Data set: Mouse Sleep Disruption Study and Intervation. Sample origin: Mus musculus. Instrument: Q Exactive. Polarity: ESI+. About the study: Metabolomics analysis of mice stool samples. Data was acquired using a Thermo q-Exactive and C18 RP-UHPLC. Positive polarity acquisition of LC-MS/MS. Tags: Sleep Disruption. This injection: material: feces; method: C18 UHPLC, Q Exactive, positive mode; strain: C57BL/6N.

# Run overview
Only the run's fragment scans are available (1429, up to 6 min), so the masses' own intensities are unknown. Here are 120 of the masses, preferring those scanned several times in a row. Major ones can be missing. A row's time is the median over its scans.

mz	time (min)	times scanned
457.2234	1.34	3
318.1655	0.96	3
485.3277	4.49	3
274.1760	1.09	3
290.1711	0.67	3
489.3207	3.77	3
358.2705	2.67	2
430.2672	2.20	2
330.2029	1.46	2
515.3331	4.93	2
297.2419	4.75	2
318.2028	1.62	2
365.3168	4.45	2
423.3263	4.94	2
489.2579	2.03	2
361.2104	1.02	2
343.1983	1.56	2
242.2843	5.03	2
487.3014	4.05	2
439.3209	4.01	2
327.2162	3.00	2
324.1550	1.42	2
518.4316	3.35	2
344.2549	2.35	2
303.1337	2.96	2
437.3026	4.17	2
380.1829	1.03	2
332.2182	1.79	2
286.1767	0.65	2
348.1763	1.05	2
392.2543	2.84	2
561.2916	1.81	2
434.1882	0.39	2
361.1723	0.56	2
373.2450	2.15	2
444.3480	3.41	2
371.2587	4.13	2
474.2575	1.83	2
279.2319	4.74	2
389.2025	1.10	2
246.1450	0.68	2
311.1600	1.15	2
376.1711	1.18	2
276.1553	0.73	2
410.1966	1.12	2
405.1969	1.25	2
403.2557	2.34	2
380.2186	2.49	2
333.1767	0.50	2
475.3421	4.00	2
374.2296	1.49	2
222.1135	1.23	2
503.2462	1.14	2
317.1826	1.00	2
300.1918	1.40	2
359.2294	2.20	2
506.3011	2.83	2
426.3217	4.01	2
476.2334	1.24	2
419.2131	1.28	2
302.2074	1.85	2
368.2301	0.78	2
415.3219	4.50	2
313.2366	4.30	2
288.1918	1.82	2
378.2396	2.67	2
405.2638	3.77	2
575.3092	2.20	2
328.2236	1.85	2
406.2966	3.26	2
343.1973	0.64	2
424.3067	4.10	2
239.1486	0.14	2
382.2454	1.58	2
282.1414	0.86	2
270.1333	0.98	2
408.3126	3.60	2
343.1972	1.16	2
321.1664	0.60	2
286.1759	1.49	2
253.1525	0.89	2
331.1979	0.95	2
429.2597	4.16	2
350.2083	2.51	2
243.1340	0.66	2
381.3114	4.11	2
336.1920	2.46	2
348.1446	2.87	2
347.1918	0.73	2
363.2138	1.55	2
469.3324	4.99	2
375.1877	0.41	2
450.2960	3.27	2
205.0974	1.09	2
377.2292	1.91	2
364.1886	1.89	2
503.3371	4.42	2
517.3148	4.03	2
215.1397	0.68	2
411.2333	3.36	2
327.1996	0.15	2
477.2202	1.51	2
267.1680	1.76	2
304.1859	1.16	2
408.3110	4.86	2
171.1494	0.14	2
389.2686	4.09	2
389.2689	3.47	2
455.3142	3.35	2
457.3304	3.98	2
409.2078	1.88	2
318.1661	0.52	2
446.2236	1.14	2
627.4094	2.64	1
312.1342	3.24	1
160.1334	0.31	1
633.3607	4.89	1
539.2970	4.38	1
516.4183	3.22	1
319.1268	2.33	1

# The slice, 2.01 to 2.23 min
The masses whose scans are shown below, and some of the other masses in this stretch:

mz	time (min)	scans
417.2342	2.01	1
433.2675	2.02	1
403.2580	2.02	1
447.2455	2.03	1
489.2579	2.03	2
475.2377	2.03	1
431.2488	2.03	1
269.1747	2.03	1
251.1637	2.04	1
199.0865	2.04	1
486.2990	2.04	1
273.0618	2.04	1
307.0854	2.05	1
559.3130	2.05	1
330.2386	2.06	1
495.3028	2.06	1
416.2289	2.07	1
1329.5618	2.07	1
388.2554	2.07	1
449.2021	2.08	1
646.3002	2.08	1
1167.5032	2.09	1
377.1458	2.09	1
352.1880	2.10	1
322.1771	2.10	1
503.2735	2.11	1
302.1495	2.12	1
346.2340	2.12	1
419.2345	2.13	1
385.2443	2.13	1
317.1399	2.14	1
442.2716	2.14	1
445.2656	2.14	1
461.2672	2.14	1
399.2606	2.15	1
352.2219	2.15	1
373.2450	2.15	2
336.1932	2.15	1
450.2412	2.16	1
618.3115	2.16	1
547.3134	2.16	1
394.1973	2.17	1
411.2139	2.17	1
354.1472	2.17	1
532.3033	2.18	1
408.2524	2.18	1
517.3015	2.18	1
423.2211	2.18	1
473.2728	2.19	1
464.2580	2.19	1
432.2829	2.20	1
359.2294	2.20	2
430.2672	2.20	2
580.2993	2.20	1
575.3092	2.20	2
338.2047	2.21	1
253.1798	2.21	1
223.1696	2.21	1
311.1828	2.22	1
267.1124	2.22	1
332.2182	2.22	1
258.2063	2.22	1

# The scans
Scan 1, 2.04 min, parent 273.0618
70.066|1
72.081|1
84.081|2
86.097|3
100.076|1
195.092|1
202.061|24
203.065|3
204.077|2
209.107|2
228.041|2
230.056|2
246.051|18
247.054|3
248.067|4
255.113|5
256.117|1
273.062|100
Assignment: Likely formula C12H8N4O4 ([M+H]+, ion C12H9N4O4+). Confidence 0.88.
Structure candidates for C12H8N4O4 [M+H]+, most likely first:
5-methyl-[1,3]benzodioxolo[5,6-g]pteridine-7,9-dione, Cn1c2nc(=O)[nH]c(=O)c-2nc2cc3c(cc21)OCO3 (0.10)
7-methyl-2,4-dioxo-1H-benzo[g]pteridine-8-carboxylic acid, Cc1cc2nc3c(=O)[nH]c(=O)[nH]c3nc2cc1C(=O)O (0.08)
8-methyl-2,4-dioxo-1H-benzo[g]pteridine-7-carboxylic acid, Cc1cc2nc3[nH]c(=O)[nH]c(=O)c3nc2cc1C(=O)O (0.07)
none of these (0.75)
Peak formulas, by exact mass:
273.062 C12H9N4O4+ precursor
246.051 C11H8N3O4+ (loss of HCN)
230.056 C11H8N3O3+ (loss of HNCO)
228.041 C11H6N3O3+ (loss of CH3NO)
202.061 C10H8N3O2+ (loss of C2HNO2)

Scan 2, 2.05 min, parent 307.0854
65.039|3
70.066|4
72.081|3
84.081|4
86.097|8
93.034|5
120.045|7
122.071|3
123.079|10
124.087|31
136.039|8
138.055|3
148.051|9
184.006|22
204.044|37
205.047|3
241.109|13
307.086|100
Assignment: [M+H]+ of C13H14N4O3S, probably Cc1cc(C)nc(NS(=O)(=O)c2ccc(NC=O)cc2)n1. Confidence 0.72. Class: Benzene and substituted derivatives.
Structure candidates for C13H14N4O3S [M+H]+, most likely first:
Cc1cc(C)nc(NS(=O)(=O)c2ccc(NC=O)cc2)n1 (0.72)
none of these (0.28)
Peak formulas, by exact mass:
307.086 C13H15N4O3S+ precursor
241.109 C13H13N4O+ (loss of H2O2S)
204.044 C6H10N3O3S+
184.006 C7H6NO3S+ from *S(=O)(=O)c1ccc(NC=O)cc1
148.051 C7H6N3O+
138.055 C7H8NO2+
136.039 C7H6NO2+
124.087 C6H10N3+ from *Nc1nc(C)cc(C)n1
123.079 C6H9N3+•
122.071 C6H8N3+ from *Nc1nc(C)cc(C)n1
120.045 C7H6NO+ from *c1ccc(NC=O)cc1
93.034 C6H5O+
84.081 C5H10N+
72.081 C4H10N+
70.066 C4H8N+
65.039 C5H5+

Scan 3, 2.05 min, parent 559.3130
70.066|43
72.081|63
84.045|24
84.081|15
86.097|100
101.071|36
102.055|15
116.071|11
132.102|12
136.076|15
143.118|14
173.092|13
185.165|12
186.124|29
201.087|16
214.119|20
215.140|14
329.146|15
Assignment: Likely formula C24H42N6O9 ([M+H]+, ion C24H43N6O9+). Confidence 0.76.
Peak formulas, by exact mass:
329.146 C13H21N4O6+
215.140 C10H19N2O3+
214.119 C9H16N3O3+
201.087 C8H13N2O4+
186.124 C8H16N3O2+
185.165 C10H21N2O+
173.092 C7H13N2O3+
143.118 C7H15N2O+
136.076 C8H10NO+
132.102 C6H14NO2+
116.071 C5H10NO2+
102.055 C4H8NO2+
101.071 C4H9N2O+
86.097 C5H12N+
84.081 C5H10N+
84.045 C4H6NO+
72.081 C4H10N+
70.066 C4H8N+

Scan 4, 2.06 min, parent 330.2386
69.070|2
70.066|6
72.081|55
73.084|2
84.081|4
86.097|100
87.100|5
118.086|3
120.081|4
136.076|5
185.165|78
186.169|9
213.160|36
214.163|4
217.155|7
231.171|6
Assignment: Likely formula C16H31N3O4 ([M+H]+, ion C16H32N3O4+). Confidence 1.00. Class: Polypeptides.
Structure candidates for C16H31N3O4 [M+H]+, most likely first:
Leu-Val-Val, CC(C)CC(N)C(=O)NC(C(=O)NC(C(=O)O)C(C)C)C(C)C (0.11)
Ile-Val-Val, CCC(C)C(N)C(=O)NC(C(=O)NC(C(=O)O)C(C)C)C(C)C (0.05)
Val-Ile-Val, CCC(C)C(NC(=O)C(N)C(C)C)C(=O)NC(C(=O)O)C(C)C (0.05)
Val-Leu-Val, CC(C)CC(NC(=O)C(N)C(C)C)C(=O)NC(C(=O)O)C(C)C (0.03)
none of these (0.76)
Peak formulas, by exact mass:
231.171 C11H23N2O3+ (loss of C5H9NO)
217.155 C10H21N2O3+
213.160 C11H21N2O2+
185.165 C10H21N2O+
136.076 C8H10NO+
86.097 C5H12N+
84.081 C5H10N+
72.081 C4H10N+
70.066 C4H8N+

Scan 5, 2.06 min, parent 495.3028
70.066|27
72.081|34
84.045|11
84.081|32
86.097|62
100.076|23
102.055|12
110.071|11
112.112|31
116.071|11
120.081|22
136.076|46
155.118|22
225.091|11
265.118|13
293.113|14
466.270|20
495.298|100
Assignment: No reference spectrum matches. No confident formula. Small ions: 116.071 C5H10NO2+, 112.112 C7H14N+, 102.055 C4H8NO2+, 86.097 C5H12N+, 84.081 C5H10N+, 84.045 C4H6NO+, 72.081 C4H10N+, 70.066 C4H8N+. Possible markers: 86.097 (leucine or isoleucine immonium), 84.081 (lysine or pipecolate immonium), 84.045 (glutamate or glutamine fragment).

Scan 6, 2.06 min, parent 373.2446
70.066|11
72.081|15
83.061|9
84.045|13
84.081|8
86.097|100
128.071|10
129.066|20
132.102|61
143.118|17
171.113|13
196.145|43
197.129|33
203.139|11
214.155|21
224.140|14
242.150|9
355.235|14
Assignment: Likely formula C17H32N4O5 ([M+H]+, ion C17H33N4O5+). Confidence 0.98.
Structure candidates for C17H32N4O5 [M+H]+, most likely first:
Gln-Ile-Leu, CCC(C)C(NC(=O)C(N)CCC(N)=O)C(=O)NC(CC(C)C)C(=O)O (0.08)
Gln-Leu-Ile, CCC(C)C(NC(=O)C(CC(C)C)NC(=O)C(N)CCC(N)=O)C(=O)O (0.05)
Gln-Leu-Leu, CC(C)CC(NC(=O)C(CC(C)C)NC(=O)C(N)CCC(N)=O)C(=O)O (0.05)
none of these (0.82)
Peak formulas, by exact mass:
355.235 C17H31N4O4+ (loss of H2O)
242.150 C11H20N3O3+
224.140 C11H18N3O2+
214.155 C10H20N3O2+
203.139 C9H19N2O3+
197.129 C10H17N2O2+
196.145 C10H18N3O+
171.113 C8H15N2O2+
143.118 C7H15N2O+
132.102 C6H14NO2+
129.066 C5H9N2O2+
128.071 C6H10NO2+
86.097 C5H12N+
84.081 C5H10N+
84.045 C4H6NO+
83.061 C4H7N2+
72.081 C4H10N+
70.066 C4H8N+

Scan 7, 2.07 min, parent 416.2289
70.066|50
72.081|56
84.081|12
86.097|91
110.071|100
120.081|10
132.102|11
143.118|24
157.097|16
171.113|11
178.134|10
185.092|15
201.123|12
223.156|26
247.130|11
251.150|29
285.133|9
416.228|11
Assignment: Tentatively CC(C)CC(NC(=O)C(N)Cc1cnc[nH]1)C(=O)NC(Cc1ccccc1)C(=O)O or a related isomer (C21H29N5O4, [M+H]+). Confidence 0.52.
Peak formulas, by exact mass:
416.228 C21H30N5O4+ precursor
285.133 C15H17N4O2+
251.150 C12H19N4O2+
223.156 C11H19N4O+
201.123 C9H17N2O3+
185.092 C8H13N2O3+
178.134 C10H16N3+
171.113 C8H15N2O2+
157.097 C7H13N2O2+
143.118 C7H15N2O+
132.102 C6H14NO2+
110.071 C5H8N3+
86.097 C5H12N+
84.081 C5H10N+
72.081 C4H10N+
70.066 C4H8N+

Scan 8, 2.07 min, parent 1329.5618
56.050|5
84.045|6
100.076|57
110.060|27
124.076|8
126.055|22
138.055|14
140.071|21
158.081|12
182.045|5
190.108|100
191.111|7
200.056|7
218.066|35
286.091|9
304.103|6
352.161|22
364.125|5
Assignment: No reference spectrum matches. No confident formula. Small ions: 84.045 C4H6NO+, 56.050 C3H6N+.

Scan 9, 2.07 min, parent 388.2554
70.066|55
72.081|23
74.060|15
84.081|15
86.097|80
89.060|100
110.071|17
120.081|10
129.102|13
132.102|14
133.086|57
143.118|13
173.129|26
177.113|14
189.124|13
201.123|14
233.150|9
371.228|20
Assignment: Best ion formula, uncertain: C16H38NO9+. This scan alone may not settle the call. Confidence 0.86.
Peak formulas, by exact mass:
371.228 C16H35O9+ (loss of NH3)
177.113 C8H17O4+
133.086 C6H13O3+
89.060 C4H9O2+

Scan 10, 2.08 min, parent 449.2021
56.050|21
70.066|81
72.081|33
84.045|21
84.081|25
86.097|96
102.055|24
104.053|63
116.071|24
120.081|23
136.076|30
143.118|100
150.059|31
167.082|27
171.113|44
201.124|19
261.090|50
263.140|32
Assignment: Likely formula C21H28N4O7 ([M+H]+, ion C21H29N4O7+). This scan alone may not settle the call. Confidence 0.78.
Peak formulas, by exact mass:
263.140 C14H19N2O3+
261.090 C18H13O2+
201.124 C9H17N2O3+
171.113 C8H15N2O2+
167.082 C8H11N2O2+
143.118 C7H15N2O+
136.076 C8H10NO+
116.071 C5H10NO2+
102.055 C4H8NO2+
86.097 C5H12N+
84.081 C5H10N+
84.045 C4H6NO+
72.081 C4H10N+
70.066 C4H8N+
56.050 C3H6N+

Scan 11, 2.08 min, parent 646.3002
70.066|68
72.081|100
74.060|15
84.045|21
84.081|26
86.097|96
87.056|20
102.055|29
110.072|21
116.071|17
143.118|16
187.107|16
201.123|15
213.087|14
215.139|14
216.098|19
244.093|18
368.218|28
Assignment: Likely formula C26H43N7O12 ([M+H]+, ion C26H44N7O12+). This scan alone may not settle the call. Confidence 0.74.
Peak formulas, by exact mass:
368.218 C18H30N3O5+
244.093 C9H14N3O5+
215.139 C10H19N2O3+
213.087 C9H13N2O4+
201.123 C9H17N2O3+
187.107 C8H15N2O3+
143.118 C7H15N2O+
116.071 C5H10NO2+
110.072 C5H8N3+
102.055 C4H8NO2+
87.056 C3H7N2O+
86.097 C5H12N+
84.081 C5H10N+
84.045 C4H6NO+
74.060 C3H8NO+
72.081 C4H10N+
70.066 C4H8N+

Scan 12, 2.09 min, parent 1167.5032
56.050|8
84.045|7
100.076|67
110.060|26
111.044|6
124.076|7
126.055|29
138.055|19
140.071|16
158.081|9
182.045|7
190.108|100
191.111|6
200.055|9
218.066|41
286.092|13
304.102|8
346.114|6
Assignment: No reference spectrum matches. No confident formula. Small ions: 84.045 C4H6NO+, 56.050 C3H6N+.

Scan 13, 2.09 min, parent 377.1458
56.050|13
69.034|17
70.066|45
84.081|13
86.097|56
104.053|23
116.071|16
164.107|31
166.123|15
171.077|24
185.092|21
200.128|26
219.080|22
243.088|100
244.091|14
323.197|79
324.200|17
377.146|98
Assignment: [M+H]+ of C17H20N4O6, probably Riboflavin, Cc1cc2nc3c(=O)[nH]c(=O)nc-3n(CC(O)C(O)C(O)CO)c2cc1C. Confidence 0.79. Class: Pteridines and derivatives.
Structure candidates for C17H20N4O6 [M+H]+, most likely first:
Riboflavin, Cc1cc2nc3c(=O)[nH]c(=O)nc-3n(CC(O)C(O)C(O)CO)c2cc1C (0.79)
Cc1cc2nc3[nH]c(=O)n(CC(O)C(O)C(O)CO)c(=O)c3nc2cc1C (0.04)
none of these (0.17)
Peak formulas, by exact mass:
377.146 C17H21N4O6+ precursor
185.092 C8H13N2O3+
171.077 C7H11N2O3+
166.123 C10H16NO+
164.107 C10H14NO+
116.071 C5H10NO2+
86.097 C5H12N+
84.081 C5H10N+
70.066 C4H8N+
69.034 C4H5O+
56.050 C3H6N+

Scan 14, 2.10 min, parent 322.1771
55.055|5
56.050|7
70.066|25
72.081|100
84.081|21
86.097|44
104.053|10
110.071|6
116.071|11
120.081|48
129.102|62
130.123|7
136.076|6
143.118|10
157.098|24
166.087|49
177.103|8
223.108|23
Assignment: Tentatively Val-Gly-Phe, CC(C)C(N)C(=O)NCC(=O)NC(Cc1ccccc1)C(=O)O or a related isomer (C16H23N3O4, [M+H]+). Confidence 0.64. Class: Polypeptides.
Peak formulas, by exact mass:
223.108 C11H15N2O3+ (loss of C5H9NO)
177.103 C10H13N2O+
166.087 C9H12NO2+
157.098 C7H13N2O2+
143.118 C7H15N2O+
136.076 C8H10NO+
130.123 C7H16NO+
129.102 C6H13N2O+
116.071 C5H10NO2+
110.071 C5H8N3+
86.097 C5H12N+
84.081 C5H10N+
72.081 C4H10N+
70.066 C4H8N+
56.050 C3H6N+
55.055 C4H7+

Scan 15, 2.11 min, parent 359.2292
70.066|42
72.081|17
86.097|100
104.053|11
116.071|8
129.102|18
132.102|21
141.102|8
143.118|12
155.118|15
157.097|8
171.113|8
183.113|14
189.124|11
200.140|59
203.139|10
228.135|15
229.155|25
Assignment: Likely formula C16H30N4O5 ([M+H]+, ion C16H31N4O5+). Confidence 0.94. Class: Polypeptides.
Structure candidates for C16H30N4O5 [M+H]+, most likely first:
Asn-Ile-Ile, CCC(C)C(NC(=O)C(NC(=O)C(N)CC(N)=O)C(C)CC)C(=O)O (0.10)
Asn-Ile-Leu, CCC(C)C(NC(=O)C(N)CC(N)=O)C(=O)NC(CC(C)C)C(=O)O (0.04)
Asn-Leu-Ile, CCC(C)C(NC(=O)C(CC(C)C)NC(=O)C(N)CC(N)=O)C(=O)O (0.04)
none of these (0.82)
Peak formulas, by exact mass:
229.155 C11H21N2O3+
228.135 C10H18N3O3+
203.139 C9H19N2O3+
200.140 C9H18N3O2+
189.124 C8H17N2O3+
183.113 C9H15N2O2+
171.113 C8H15N2O2+
157.097 C7H13N2O2+
155.118 C8H15N2O+
143.118 C7H15N2O+
141.102 C7H13N2O+
132.102 C6H14NO2+
129.102 C6H13N2O+
116.071 C5H10NO2+
86.097 C5H12N+
72.081 C4H10N+
70.066 C4H8N+

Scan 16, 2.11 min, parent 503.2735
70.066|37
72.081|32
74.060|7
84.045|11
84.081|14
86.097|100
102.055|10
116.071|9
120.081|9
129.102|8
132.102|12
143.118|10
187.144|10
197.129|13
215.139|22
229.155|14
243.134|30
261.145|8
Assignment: Best ion formula, uncertain: C22H39N4O9+. Confidence 0.58.
Structure candidates for C22H38N4O9 [M+H]+, most likely first:
CC(C)CC(N)C(=O)NC(CCC(=O)O)C(=O)NC(CCC(=O)O)C(=O)NC(CC(C)C)C(=O)O (0.07)
CCC(C)C(NC(=O)C(CCC(=O)O)NC(=O)C(CCC(=O)O)NC(=O)C(N)CC(C)C)C(=O)O (in silico) (0.03)
none of these (0.90)
Peak formulas, by exact mass:
261.145 C11H21N2O5+
243.134 C11H19N2O4+
229.155 C11H21N2O3+
215.139 C10H19N2O3+
197.129 C10H17N2O2+
187.144 C9H19N2O2+
143.118 C7H15N2O+
132.102 C6H14NO2+
129.102 C6H13N2O+
116.071 C5H10NO2+
102.055 C4H8NO2+
86.097 C5H12N+
84.081 C5H10N+
84.045 C4H6NO+
74.060 C3H8NO+
72.081 C4H10N+
70.066 C4H8N+

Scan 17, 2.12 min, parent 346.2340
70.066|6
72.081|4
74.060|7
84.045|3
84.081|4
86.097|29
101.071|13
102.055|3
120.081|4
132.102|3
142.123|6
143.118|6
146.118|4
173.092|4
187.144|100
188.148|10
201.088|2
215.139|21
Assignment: Likely formula C16H31N3O5 ([M+H]+, ion C16H32N3O5+). Confidence 0.97. Class: Polypeptides.
Structure candidates for C16H31N3O5 [M+H]+, most likely first:
Thr-Ile-Ile, CCC(C)C(NC(=O)C(NC(=O)C(N)C(C)O)C(C)CC)C(=O)O (0.13)
Thr-Ile-Leu, CCC(C)C(NC(=O)C(N)C(C)O)C(=O)NC(CC(C)C)C(=O)O (0.07)
Thr-Leu-Ile, CCC(C)C(NC(=O)C(CC(C)C)NC(=O)C(N)C(C)O)C(=O)O (0.05)
none of these (0.75)
Peak formulas, by exact mass:
215.139 C10H19N2O3+
187.144 C9H19N2O2+
173.092 C7H13N2O3+
146.118 C7H16NO2+
143.118 C7H15N2O+
142.123 C8H16NO+
101.071 C4H9N2O+
86.097 C5H12N+
74.060 C3H8NO+
72.081 C4H10N+
70.066 C4H8N+

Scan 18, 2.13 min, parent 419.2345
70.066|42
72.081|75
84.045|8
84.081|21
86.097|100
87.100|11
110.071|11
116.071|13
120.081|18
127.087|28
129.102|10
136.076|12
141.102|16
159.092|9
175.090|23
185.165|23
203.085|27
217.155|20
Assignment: Best ion formula, uncertain: C18H35N4O5S+. This scan alone may not settle the call. Confidence 0.61.
Peak formulas, by exact mass:
217.155 C10H21N2O3+
185.165 C10H21N2O+
175.090 C7H15N2OS+
159.092 C10H11N2+
141.102 C7H13N2O+
136.076 C8H10NO+
129.102 C6H13N2O+
127.087 C6H11N2O+
116.071 C5H10NO2+
110.071 C5H8N3+
86.097 C5H12N+
84.081 C5H10N+
84.045 C4H6NO+
72.081 C4H10N+
70.066 C4H8N+

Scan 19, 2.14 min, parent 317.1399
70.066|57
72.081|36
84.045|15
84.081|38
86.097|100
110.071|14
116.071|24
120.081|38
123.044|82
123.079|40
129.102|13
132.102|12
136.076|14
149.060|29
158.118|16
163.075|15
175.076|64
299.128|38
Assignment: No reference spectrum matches. No confident formula. Small ions: 116.071 C5H10NO2+, 86.097 C5H12N+, 84.081 C5H10N+, 84.045 C4H6NO+, 72.081 C4H10N+, 70.066 C4H8N+. Possible markers: 86.097 (leucine or isoleucine immonium), 84.081 (lysine or pipecolate immonium), 70.066 (proline immonium).

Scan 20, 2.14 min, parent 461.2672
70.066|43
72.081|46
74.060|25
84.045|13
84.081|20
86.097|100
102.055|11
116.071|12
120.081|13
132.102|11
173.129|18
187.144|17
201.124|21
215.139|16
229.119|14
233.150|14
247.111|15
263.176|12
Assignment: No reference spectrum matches. Tentative formulas, best first: C22H41N2O6S+ 0.19. Small ions: 116.071 C5H10NO2+, 102.055 C4H8NO2+, 86.097 C5H12N+, 84.081 C5H10N+, 84.045 C4H6NO+, 74.060 C3H8NO+, 72.081 C4H10N+, 70.066 C4H8N+. Possible markers: 86.097 (leucine or isoleucine immonium), 84.081 (lysine or pipecolate immonium), 70.066 (proline immonium).

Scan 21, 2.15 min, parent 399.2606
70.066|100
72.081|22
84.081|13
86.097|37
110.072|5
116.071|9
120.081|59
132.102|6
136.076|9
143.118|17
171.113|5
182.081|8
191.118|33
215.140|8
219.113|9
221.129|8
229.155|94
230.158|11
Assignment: Tentatively CCC(C)C(NC(=O)C1CCCN1C(=O)C(NC(=O)C(C)N)C(C)C)C(=O)O or a related isomer (C19H34N4O5, [M+H]+). Confidence 0.52. Class: Polypeptides.
Structure candidates for C19H34N4O5 [M+H]+, most likely first:
CCC(C)C(NC(=O)C1CCCN1C(=O)C(NC(=O)C(C)N)C(C)C)C(=O)O (0.12)
CCC(C)C(NC(=O)C1CCCN1C(=O)C(C)NC(=O)C(N)C(C)C)C(=O)O (in silico) (0.04)
none of these (0.84)
Peak formulas, by exact mass:
229.155 C11H21N2O3+
221.129 C12H17N2O2+
219.113 C12H15N2O2+
215.140 C10H19N2O3+
191.118 C11H15N2O+
182.081 C9H12NO3+
171.113 C8H15N2O2+
143.118 C7H15N2O+
136.076 C8H10NO+
132.102 C6H14NO2+
116.071 C5H10NO2+
110.072 C5H8N3+
86.097 C5H12N+
84.081 C5H10N+
72.081 C4H10N+
70.066 C4H8N+

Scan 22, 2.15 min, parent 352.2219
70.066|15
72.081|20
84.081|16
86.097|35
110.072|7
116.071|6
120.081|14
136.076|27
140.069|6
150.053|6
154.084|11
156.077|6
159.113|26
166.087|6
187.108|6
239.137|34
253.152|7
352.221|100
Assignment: Likely formula C16H31N3O4 ([M+Na]+, ion C16H31N3NaO4+). This scan alone may not settle the call. Confidence 0.75.
Peak formulas, by exact mass:
352.221 C16H31N3NaO4+ precursor
253.152 C11H22N2NaO3+ (loss of C5H9NO)
239.137 C10H20N2NaO3+
187.108 C8H15N2O3+
166.087 C9H12NO2+
159.113 C7H15N2O2+
156.077 C6H10N3O2+
154.084 C6H13NNaO2+
150.053 C6H9NNaO2+
140.069 C5H11NNaO2+
136.076 C8H10NO+
116.071 C5H10NO2+
110.072 C5H8N3+
86.097 C5H12N+
84.081 C5H10N+
72.081 C4H10N+
70.066 C4H8N+

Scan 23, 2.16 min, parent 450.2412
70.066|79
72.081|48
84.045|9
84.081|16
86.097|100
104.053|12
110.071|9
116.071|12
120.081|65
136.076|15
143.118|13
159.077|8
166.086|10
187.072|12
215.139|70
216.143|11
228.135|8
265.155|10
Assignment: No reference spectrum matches. Tentative formulas, best first: C23H36N3O4S+ 0.11. Small ions: 116.071 C5H10NO2+, 86.097 C5H12N+, 84.081 C5H10N+, 84.045 C4H6NO+, 72.081 C4H10N+, 70.066 C4H8N+. Possible markers: 86.097 (leucine or isoleucine immonium), 84.081 (lysine or pipecolate immonium), 70.066 (proline immonium).

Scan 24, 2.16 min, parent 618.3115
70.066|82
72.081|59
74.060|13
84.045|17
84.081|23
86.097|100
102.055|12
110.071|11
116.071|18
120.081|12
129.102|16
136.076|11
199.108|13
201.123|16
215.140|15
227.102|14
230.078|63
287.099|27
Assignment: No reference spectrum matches. No confident formula. Small ions: 116.071 C5H10NO2+, 102.055 C4H8NO2+, 86.097 C5H12N+, 84.081 C5H10N+, 84.045 C4H6NO+, 74.060 C3H8NO+, 72.081 C4H10N+, 70.066 C4H8N+. Possible markers: 86.097 (leucine or isoleucine immonium), 84.081 (lysine or pipecolate immonium), 84.045 (glutamate or glutamine fragment).

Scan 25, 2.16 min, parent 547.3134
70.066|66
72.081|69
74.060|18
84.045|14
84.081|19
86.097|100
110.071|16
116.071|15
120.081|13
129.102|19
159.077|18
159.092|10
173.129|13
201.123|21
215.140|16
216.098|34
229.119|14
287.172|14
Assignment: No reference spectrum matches. No confident formula. Small ions: 159.092 C10H11N2+, 159.077 C6H11N2O3+, 116.071 C5H10NO2+, 86.097 C5H12N+, 84.081 C5H10N+, 84.045 C4H6NO+, 74.060 C3H8NO+, 72.081 C4H10N+, 70.066 C4H8N+. Possible markers: 86.097 (leucine or isoleucine immonium), 84.081 (lysine or pipecolate immonium), 70.066 (proline immonium).

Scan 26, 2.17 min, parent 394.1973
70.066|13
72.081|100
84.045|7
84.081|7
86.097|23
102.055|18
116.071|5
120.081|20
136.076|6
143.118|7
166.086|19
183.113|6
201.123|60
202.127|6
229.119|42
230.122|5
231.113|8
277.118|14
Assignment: Tentatively Val-Glu-Phe, CC(C)C(N)C(=O)NC(CCC(=O)O)C(=O)NC(Cc1ccccc1)C(=O)O or a related isomer (C19H27N3O6, [M+H]+). Confidence 0.70. Class: Carboxylic acids and derivatives.
Peak formulas, by exact mass:
277.118 C14H17N2O4+
231.113 C13H15N2O2+
229.119 C10H17N2O4+
201.123 C9H17N2O3+
183.113 C9H15N2O2+
166.086 C9H12NO2+
143.118 C7H15N2O+
136.076 C8H10NO+
116.071 C5H10NO2+
102.055 C4H8NO2+
86.097 C5H12N+
84.081 C5H10N+
84.045 C4H6NO+
72.081 C4H10N+
70.066 C4H8N+

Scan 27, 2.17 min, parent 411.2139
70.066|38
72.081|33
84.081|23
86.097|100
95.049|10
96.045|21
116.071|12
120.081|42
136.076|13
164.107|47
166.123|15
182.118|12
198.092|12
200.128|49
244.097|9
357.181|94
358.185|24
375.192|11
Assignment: Best ion formula, uncertain: C20H31N2O7+. This scan alone may not settle the call. Confidence 0.82.
Peak formulas, by exact mass:
375.192 C20H27N2O5+ (loss of 2 H2O)
357.181 C20H25N2O4+ (loss of 3 H2O)
200.128 C10H18NO3+
198.092 C13H12NO+
182.118 C10H16NO2+
166.123 C10H16NO+
164.107 C10H14NO+
136.076 C8H10NO+
116.071 C5H10NO2+
96.045 C5H6NO+
95.049 C6H7O+
86.097 C5H12N+
84.081 C5H10N+
72.081 C4H10N+
70.066 C4H8N+

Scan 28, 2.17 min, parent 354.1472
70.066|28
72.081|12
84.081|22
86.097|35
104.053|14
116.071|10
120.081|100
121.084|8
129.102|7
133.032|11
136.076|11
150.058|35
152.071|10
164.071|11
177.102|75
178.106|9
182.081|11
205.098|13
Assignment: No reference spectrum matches. Tentative formulas, best first: C16H24N3O4S+ 0.09. Small ions: 116.071 C5H10NO2+, 86.097 C5H12N+, 84.081 C5H10N+, 72.081 C4H10N+, 70.066 C4H8N+. Possible markers: 86.097 (leucine or isoleucine immonium), 84.081 (lysine or pipecolate immonium), 70.066 (proline immonium).

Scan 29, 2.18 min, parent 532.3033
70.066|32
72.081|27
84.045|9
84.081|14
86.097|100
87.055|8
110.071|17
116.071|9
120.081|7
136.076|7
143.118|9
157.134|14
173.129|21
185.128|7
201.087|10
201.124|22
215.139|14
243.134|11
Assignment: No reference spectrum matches. No confident formula. Small ions: 157.134 C8H17N2O+, 136.076 C8H10NO+, 116.071 C5H10NO2+, 87.055 C3H7N2O+, 86.097 C5H12N+, 84.081 C5H10N+, 84.045 C4H6NO+, 72.081 C4H10N+, 70.066 C4H8N+. Possible markers: 86.097 (leucine or isoleucine immonium), 70.066 (proline immonium).

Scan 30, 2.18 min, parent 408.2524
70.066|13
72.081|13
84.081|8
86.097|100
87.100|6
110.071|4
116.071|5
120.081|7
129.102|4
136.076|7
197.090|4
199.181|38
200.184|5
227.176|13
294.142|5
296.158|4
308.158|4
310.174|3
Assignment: Tentatively Leu-Ile-Tyr, CCC(C)C(NC(=O)C(N)CC(C)C)C(=O)NC(Cc1ccc(O)cc1)C(=O)O or a related isomer (C21H33N3O5, [M+H]+). Confidence 0.52.
Structure candidates for C21H33N3O5 [M+H]+, most likely first:
Leu-Ile-Tyr, CCC(C)C(NC(=O)C(N)CC(C)C)C(=O)NC(Cc1ccc(O)cc1)C(=O)O (0.05)
Leu-Leu-Tyr, CC(C)CC(N)C(=O)NC(CC(C)C)C(=O)NC(Cc1ccc(O)cc1)C(=O)O (0.05)
Ile-Ile-Tyr, CCC(C)C(N)C(=O)NC(C(=O)NC(Cc1ccc(O)cc1)C(=O)O)C(C)CC (0.03)
Ile-Leu-Tyr, CCC(C)C(N)C(=O)NC(CC(C)C)C(=O)NC(Cc1ccc(O)cc1)C(=O)O (0.03)
none of these (0.84)
Peak formulas, by exact mass:
227.176 C12H23N2O2+
199.181 C11H23N2O+
136.076 C8H10NO+
116.071 C5H10NO2+
86.097 C5H12N+
84.081 C5H10N+
72.081 C4H10N+
70.066 C4H8N+

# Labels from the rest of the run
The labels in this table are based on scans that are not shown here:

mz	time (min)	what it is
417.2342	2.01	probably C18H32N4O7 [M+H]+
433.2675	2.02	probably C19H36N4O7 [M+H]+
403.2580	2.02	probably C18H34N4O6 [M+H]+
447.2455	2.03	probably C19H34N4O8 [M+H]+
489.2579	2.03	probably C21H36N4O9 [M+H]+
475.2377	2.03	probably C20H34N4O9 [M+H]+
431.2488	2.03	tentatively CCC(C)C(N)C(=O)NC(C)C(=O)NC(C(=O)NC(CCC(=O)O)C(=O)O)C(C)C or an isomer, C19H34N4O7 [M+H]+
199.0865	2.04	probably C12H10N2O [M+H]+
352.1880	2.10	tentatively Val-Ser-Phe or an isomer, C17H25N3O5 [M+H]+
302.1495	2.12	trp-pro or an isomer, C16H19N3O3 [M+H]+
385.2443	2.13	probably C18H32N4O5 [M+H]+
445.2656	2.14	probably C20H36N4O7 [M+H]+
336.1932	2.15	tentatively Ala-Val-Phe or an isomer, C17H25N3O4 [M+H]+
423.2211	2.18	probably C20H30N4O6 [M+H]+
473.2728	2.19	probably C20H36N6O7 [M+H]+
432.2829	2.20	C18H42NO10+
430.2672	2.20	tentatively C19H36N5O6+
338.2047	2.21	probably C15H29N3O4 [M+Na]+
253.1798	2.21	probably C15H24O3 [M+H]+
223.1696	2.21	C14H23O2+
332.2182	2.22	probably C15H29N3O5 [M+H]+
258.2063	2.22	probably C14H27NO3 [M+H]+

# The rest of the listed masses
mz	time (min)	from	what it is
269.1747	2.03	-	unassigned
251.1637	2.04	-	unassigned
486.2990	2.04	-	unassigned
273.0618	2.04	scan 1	probably C12H8N4O4 [M+H]+
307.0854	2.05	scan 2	likely Cc1cc(C)nc(NS(=O)(=O)c2ccc(NC=O)cc2)n1, C13H14N4O3S [M+H]+
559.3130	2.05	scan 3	probably C24H42N6O9 [M+H]+
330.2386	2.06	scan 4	probably C16H31N3O4 [M+H]+
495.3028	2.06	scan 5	unassigned
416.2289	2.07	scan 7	tentatively CC(C)CC(NC(=O)C(N)Cc1cnc[nH]1)C(=O)NC(Cc1ccccc1)C(=O)O or an isomer, C21H29N5O4 [M+H]+
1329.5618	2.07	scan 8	unassigned
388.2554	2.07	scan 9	tentatively C16H38NO9+
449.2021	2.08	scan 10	probably C21H28N4O7 [M+H]+
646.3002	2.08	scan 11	probably C26H43N7O12 [M+H]+
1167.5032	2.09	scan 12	unassigned
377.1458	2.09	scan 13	likely Riboflavin, C17H20N4O6 [M+H]+
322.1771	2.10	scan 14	tentatively Val-Gly-Phe or an isomer, C16H23N3O4 [M+H]+
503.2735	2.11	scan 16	tentatively C22H39N4O9+
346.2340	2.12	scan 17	probably C16H31N3O5 [M+H]+
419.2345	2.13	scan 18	tentatively C18H35N4O5S+
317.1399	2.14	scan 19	unassigned
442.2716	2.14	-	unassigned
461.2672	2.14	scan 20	unassigned
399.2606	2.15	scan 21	tentatively CCC(C)C(NC(=O)C1CCCN1C(=O)C(NC(=O)C(C)N)C(C)C)C(=O)O or an isomer, C19H34N4O5 [M+H]+
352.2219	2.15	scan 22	probably C16H31N3O4 [M+Na]+
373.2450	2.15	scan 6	probably C17H32N4O5 [M+H]+
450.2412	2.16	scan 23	unassigned
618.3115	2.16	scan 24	unassigned
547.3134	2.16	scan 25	unassigned
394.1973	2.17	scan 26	tentatively Val-Glu-Phe or an isomer, C19H27N3O6 [M+H]+
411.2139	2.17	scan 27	tentatively C20H31N2O7+
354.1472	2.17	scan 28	unassigned
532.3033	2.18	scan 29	unassigned
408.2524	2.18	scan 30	tentatively Leu-Ile-Tyr or an isomer, C21H33N3O5 [M+H]+
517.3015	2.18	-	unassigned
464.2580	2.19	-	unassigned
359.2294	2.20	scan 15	probably C16H30N4O5 [M+H]+
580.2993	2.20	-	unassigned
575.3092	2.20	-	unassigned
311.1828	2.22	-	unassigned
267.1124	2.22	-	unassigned